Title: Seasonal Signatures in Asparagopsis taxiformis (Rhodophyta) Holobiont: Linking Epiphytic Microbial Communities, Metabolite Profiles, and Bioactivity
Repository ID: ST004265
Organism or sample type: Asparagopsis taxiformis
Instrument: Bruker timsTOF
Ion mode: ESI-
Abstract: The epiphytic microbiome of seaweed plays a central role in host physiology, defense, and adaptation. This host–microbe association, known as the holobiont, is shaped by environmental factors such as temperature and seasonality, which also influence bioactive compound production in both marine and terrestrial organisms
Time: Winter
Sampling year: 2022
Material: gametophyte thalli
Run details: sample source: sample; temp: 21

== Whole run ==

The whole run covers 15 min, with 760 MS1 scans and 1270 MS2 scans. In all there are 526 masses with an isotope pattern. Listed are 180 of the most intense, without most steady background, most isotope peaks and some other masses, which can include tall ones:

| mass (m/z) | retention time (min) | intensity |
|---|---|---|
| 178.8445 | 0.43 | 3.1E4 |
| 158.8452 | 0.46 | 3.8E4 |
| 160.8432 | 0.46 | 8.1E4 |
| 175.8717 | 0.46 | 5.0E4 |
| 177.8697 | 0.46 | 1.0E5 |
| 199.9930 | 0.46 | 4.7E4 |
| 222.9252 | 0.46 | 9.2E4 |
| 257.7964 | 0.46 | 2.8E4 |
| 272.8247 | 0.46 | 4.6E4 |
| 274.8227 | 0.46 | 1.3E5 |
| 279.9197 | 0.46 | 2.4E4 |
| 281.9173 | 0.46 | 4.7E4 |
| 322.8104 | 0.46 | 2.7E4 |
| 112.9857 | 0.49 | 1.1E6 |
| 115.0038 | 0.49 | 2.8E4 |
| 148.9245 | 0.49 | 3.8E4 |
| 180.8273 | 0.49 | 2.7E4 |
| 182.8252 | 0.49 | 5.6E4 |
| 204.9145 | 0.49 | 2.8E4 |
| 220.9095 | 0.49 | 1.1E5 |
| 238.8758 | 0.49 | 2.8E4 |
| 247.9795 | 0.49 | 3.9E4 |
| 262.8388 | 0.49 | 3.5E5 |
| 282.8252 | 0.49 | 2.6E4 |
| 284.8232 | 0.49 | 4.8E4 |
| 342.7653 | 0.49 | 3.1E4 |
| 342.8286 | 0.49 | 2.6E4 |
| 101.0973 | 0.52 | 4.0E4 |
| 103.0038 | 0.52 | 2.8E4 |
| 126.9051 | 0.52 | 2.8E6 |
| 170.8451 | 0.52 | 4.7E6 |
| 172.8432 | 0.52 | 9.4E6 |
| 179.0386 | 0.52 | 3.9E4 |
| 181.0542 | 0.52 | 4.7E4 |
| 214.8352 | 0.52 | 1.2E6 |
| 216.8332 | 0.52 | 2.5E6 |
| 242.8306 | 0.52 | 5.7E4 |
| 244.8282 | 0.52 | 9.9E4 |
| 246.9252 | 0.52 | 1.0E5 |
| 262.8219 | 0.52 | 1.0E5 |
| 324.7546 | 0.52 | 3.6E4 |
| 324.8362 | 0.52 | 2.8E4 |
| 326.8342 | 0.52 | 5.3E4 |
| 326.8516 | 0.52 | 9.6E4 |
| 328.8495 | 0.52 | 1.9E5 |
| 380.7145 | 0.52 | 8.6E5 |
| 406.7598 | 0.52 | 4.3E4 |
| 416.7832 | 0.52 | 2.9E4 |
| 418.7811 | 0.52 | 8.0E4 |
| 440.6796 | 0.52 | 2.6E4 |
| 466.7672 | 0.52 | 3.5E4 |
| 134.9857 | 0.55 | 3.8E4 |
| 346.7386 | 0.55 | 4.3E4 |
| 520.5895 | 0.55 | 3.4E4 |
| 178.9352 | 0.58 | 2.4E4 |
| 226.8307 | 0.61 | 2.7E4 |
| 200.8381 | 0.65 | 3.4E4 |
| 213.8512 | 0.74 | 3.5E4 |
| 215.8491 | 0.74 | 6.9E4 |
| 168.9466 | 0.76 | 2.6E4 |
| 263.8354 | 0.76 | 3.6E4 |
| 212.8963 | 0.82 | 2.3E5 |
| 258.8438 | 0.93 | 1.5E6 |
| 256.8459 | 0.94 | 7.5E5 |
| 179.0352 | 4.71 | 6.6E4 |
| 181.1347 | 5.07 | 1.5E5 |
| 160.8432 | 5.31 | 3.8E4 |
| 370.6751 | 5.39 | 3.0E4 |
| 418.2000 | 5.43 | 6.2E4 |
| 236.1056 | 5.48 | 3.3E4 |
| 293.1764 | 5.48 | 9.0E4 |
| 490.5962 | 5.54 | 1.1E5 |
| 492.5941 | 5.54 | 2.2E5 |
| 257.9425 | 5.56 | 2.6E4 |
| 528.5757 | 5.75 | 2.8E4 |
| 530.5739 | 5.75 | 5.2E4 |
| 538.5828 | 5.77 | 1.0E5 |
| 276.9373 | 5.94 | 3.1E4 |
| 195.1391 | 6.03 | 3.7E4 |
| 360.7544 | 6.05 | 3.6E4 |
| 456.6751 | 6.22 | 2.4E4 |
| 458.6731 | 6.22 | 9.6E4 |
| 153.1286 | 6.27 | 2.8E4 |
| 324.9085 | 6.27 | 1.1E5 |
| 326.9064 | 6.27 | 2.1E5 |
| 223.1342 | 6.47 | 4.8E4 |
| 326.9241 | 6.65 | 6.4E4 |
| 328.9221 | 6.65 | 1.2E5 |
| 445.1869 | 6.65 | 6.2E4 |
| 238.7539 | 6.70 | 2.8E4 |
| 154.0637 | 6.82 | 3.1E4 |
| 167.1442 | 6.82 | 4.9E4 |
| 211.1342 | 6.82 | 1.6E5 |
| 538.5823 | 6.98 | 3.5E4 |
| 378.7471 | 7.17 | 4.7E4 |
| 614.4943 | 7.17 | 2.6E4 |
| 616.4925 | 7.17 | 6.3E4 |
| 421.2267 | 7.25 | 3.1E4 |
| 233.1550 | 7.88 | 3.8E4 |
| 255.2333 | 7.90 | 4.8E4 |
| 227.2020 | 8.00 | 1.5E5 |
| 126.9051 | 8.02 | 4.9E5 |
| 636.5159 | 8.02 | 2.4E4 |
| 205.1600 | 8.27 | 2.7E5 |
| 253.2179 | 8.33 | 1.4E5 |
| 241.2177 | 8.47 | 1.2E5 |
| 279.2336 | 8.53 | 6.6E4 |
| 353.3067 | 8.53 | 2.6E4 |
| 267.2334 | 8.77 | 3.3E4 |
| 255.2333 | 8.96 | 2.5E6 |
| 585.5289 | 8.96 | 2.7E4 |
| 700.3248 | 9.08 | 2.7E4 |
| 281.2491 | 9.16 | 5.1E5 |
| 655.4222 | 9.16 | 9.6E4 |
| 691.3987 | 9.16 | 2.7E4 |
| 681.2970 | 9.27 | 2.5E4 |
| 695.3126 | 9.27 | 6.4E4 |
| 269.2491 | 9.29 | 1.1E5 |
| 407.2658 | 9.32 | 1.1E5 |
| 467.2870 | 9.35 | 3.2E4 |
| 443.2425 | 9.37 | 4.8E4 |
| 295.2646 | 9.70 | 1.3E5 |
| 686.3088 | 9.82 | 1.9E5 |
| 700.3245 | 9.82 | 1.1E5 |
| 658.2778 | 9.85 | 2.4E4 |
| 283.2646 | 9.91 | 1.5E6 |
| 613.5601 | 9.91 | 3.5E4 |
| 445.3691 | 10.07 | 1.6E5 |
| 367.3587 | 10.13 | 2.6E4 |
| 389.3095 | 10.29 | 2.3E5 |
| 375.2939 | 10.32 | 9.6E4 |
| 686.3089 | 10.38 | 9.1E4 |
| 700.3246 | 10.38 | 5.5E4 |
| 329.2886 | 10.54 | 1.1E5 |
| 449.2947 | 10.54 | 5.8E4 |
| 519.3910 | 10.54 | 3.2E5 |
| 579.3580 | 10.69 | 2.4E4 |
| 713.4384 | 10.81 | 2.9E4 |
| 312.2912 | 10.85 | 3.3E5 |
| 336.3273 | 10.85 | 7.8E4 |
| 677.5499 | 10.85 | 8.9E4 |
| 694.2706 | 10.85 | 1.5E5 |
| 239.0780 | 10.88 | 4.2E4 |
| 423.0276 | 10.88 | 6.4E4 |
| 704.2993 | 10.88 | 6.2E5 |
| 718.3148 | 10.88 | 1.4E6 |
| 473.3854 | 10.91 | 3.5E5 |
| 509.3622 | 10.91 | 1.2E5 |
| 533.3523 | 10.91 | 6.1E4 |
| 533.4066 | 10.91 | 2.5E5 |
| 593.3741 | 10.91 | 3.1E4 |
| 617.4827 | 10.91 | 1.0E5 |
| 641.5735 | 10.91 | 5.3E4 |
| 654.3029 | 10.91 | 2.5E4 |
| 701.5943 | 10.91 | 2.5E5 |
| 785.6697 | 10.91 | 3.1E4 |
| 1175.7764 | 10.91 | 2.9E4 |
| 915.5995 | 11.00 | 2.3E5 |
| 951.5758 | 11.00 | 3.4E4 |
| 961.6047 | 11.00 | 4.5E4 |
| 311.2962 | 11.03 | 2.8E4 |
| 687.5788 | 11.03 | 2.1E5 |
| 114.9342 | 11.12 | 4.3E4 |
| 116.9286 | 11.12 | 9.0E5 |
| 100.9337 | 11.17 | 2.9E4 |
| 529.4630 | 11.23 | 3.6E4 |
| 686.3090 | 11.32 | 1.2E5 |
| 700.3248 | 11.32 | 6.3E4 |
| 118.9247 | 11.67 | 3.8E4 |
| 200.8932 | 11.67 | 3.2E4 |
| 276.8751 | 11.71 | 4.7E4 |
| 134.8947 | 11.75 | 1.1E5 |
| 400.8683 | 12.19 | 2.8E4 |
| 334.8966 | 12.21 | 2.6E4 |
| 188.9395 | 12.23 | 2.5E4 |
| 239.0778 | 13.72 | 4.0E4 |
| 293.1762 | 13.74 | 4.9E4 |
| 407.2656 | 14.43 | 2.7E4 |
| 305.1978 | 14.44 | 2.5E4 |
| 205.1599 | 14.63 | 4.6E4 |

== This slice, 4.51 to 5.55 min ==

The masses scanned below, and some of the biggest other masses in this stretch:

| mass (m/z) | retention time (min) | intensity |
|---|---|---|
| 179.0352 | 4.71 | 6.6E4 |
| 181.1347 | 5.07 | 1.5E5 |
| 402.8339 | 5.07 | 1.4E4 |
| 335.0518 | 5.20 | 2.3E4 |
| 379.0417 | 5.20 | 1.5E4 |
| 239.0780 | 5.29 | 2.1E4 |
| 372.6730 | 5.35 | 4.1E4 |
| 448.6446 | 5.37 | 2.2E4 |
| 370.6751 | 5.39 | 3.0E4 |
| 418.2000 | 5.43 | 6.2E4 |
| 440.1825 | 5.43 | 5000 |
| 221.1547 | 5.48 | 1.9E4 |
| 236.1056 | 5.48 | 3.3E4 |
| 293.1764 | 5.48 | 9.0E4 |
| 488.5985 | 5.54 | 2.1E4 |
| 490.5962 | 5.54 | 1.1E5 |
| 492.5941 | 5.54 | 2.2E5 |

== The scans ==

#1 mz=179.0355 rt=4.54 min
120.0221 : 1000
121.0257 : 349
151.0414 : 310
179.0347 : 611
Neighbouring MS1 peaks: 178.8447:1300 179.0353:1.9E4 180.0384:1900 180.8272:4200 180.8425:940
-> Likely formula C9H8O4 ([M-H]-, ion C9H7O4-). A better scan would help confirm this.
Peaks: 120.0221 = C7H4O2-•; 179.0347 = precursor
Chance of each structure for C9H8O4 [M-H]-: 4-Hydroxyphenylpyruvate, O=C(O)C(=O)Cc1ccc(O)cc1 0.14; 3-hydroxy-6-methoxy-3H-2-benzofuran-1-one, COc1ccc2c(c1)C(=O)OC2O 0.07; other 0.79

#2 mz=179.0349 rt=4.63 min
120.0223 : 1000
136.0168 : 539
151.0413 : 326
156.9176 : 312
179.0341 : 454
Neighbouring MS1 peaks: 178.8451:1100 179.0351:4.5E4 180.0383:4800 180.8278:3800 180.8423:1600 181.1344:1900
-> Likely formula C9H8O4 ([M-H]-, ion C9H7O4-).
Peaks: 120.0223 = C7H4O2-•; 136.0168 = C7H4O3-•; 179.0341 = precursor
Chance of each structure for C9H8O4 [M-H]-: 4-Hydroxyphenylpyruvate, O=C(O)C(=O)Cc1ccc(O)cc1 0.22; 3-hydroxy-5-methoxy-3H-2-benzofuran-1-one, COc1ccc2c(c1)C(O)OC2=O 0.06; other 0.72

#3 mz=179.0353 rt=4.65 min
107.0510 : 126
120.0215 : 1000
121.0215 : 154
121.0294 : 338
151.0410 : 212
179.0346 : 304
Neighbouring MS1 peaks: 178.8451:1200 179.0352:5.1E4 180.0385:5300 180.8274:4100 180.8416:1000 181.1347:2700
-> Likely formula C9H8O4 ([M-H]-, ion C9H7O4-).
Peaks: 107.0510 = C7H7O- loss of C2O3; 120.0215 = C7H4O2-•; 121.0294 = C7H5O2- loss of C2H2O2; 151.0410 = C8H7O3- loss of CO; 179.0346 = precursor
Chance of each structure for C9H8O4 [M-H]-: 4-Hydroxyphenylpyruvate, O=C(O)C(=O)Cc1ccc(O)cc1 0.16; methyl 4-hydroxy-3-oxocyclohepta-1,4,6-triene-1-carboxylate, COC(=O)c1cccc(O)c(=O)c1 0.10; methyl 3-formyl-4-hydroxybenzoate, COC(=O)c1ccc(O)c(C=O)c1 0.09; methyl 4-formyl-3-hydroxybenzoate, COC(=O)c1ccc(C=O)c(O)c1 0.06; methyl 4-methyl-3,6-dioxocyclohexa-1,4-diene-1-carboxylate, COC(=O)C1=CC(=O)C(C)=CC1=O 0.05; other 0.54

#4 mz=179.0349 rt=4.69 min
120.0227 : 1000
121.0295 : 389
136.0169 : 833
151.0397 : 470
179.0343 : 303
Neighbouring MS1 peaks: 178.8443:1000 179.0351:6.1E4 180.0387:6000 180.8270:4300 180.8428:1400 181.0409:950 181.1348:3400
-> Likely formula C9H8O4 ([M-H]-, ion C9H7O4-).
Peaks: 120.0227 = C7H4O2-•; 121.0295 = C7H5O2- loss of C2H2O2; 136.0169 = C7H4O3-•; 151.0397 = C8H7O3- loss of CO; 179.0343 = precursor
Chance of each structure for C9H8O4 [M-H]-: 4-Hydroxyphenylpyruvate, O=C(O)C(=O)Cc1ccc(O)cc1 0.22; 3-hydroxy-5-methoxy-3H-2-benzofuran-1-one, COc1ccc2c(c1)C(O)OC2=O 0.06; other 0.72

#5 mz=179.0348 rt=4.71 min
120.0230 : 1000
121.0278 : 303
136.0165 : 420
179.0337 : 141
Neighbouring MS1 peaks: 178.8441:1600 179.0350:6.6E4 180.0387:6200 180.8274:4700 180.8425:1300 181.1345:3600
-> Ion formula probably C9H7O4-. A better scan would help confirm this.

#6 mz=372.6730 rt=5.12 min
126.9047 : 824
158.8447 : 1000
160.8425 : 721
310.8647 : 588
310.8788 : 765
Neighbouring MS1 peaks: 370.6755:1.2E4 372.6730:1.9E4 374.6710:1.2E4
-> Reads as inorganic or metal-containing ion.

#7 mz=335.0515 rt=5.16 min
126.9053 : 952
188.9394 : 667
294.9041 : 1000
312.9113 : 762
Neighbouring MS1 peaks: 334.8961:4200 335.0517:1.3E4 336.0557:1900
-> Reads as inorganic or metal-containing ion.

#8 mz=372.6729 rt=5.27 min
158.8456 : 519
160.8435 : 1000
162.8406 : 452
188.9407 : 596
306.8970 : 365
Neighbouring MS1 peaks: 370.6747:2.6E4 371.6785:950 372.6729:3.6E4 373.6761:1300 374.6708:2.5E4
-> Reads as inorganic or metal-containing ion. A better scan would help confirm this.

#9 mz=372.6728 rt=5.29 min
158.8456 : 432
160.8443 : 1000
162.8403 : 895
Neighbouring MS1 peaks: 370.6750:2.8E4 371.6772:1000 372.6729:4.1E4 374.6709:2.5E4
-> Reads as inorganic or metal-containing ion. A better scan would help confirm this.

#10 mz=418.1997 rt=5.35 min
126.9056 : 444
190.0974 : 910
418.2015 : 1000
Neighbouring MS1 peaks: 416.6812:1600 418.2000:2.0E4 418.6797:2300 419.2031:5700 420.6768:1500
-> Likely formula C22H25N7O2 ([M-H]-, ion C22H24N7O2-). A better scan would help confirm this.
Peaks: 190.0974 = C8H10N6-•; 418.2015 = precursor
Chance of each structure for C22H25N7O2 [M-H]-: Cn1cc(-c2[nH]c3cc(NC(=O)C(N)C4CCCCC4)cc4c3c2C=NNC4=O)cn1 0.28; other 0.72

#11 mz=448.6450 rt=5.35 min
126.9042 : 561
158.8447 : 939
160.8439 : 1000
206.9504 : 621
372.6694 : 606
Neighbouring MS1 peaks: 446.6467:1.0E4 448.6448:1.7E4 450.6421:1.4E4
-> Reads as inorganic or metal-containing ion. A better scan would help confirm this.

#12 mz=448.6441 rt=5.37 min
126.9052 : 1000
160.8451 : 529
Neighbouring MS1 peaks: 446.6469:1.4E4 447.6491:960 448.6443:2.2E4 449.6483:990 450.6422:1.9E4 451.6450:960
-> Reads as inorganic or metal-containing ion. A better scan would help confirm this.

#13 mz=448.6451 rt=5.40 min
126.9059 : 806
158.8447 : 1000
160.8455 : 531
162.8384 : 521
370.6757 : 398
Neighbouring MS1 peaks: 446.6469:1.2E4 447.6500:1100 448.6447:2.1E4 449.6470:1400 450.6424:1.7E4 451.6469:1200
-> Reads as inorganic or metal-containing ion. A better scan would help confirm this.

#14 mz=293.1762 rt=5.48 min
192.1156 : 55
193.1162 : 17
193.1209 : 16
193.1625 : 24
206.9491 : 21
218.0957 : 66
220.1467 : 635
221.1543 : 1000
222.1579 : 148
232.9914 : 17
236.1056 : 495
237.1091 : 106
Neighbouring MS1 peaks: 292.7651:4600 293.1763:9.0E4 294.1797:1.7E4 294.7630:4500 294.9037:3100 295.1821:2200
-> [M-H]- of C17H26O4; a weak lead is CC(C)(C)C1=CC(O)(CCC(=O)O)C=C(C(C)(C)C)C1=O or something close to it.
Peaks: 220.1467 = C14H20O2-•; 221.1543 = C14H21O2- loss of C3H4O2; 236.1056 = C13H16O4-•
Chance of each structure for C17H26O4 [M-H]-: CC(C)(C)C1=CC(O)(CCC(=O)O)C=C(C(C)(C)C)C1=O 0.44; 2-(3,5-ditert-butyl-4-hydroxyphenoxy)propanoic acid, CC(Oc1cc(C(C)(C)C)c(O)c(C(C)(C)C)c1)C(=O)O 0.10; other 0.46

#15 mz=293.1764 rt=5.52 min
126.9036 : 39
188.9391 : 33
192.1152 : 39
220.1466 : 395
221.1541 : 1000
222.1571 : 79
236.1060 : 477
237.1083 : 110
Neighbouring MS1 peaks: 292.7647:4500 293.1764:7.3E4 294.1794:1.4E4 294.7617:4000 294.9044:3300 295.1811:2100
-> Composition C17H25O4-; not identified further.
Peaks: 220.1466 = C14H20O2-•; 221.1541 = C14H21O2- loss of C3H4O2; 236.1060 = C13H16O4-•

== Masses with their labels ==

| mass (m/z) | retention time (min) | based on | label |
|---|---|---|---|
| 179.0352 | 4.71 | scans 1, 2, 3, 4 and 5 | probably C9H8O4 [M-H]- |
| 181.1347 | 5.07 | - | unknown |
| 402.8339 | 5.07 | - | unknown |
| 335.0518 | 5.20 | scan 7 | probably an inorganic or metal-containing ion |
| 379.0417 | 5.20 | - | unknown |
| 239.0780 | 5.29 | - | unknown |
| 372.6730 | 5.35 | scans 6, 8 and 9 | probably an inorganic or metal-containing ion |
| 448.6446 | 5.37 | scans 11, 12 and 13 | probably an inorganic or metal-containing ion |
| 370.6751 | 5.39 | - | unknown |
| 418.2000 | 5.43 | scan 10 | probably C22H25N7O2 [M-H]- |
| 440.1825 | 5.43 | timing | probably [M+Na-2H]- of the molecule that gives 418.2000 (C22H25N7O2) |
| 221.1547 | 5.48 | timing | probably an in-source fragment of the molecule that gives 293.1764 (tentatively CC(C)(C)C1=CC(O)(CCC(=O)O)C=C(C(C)(C)C)C1=O or an isomer), usually a lab contaminant |
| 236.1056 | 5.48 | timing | probably an in-source fragment of the molecule that gives 293.1764 (tentatively CC(C)(C)C1=CC(O)(CCC(=O)O)C=C(C(C)(C)C)C1=O or an isomer), usually a lab contaminant |
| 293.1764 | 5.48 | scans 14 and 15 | tentatively CC(C)(C)C1=CC(O)(CCC(=O)O)C=C(C(C)(C)C)C1=O or an isomer, C17H26O4 [M-H]-, usually a lab contaminant |
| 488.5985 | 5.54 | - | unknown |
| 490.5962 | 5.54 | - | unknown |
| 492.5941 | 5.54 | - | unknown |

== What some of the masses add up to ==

- At 5.43 min, 2 masses probably come from one molecule, C22H25N7O2: 418.2000 [M-H]- and 440.1825 [M+Na-2H]-.
- At 5.48 min, 3 masses probably come from one molecule, tentatively CC(C)(C)C1=CC(O)(CCC(=O)O)C=C(C(C)(C)C)C1=O or an isomer (C17H26O4), usually a lab contaminant: 293.1764 [M-H]-, 221.1547 fragment and 236.1056 fragment.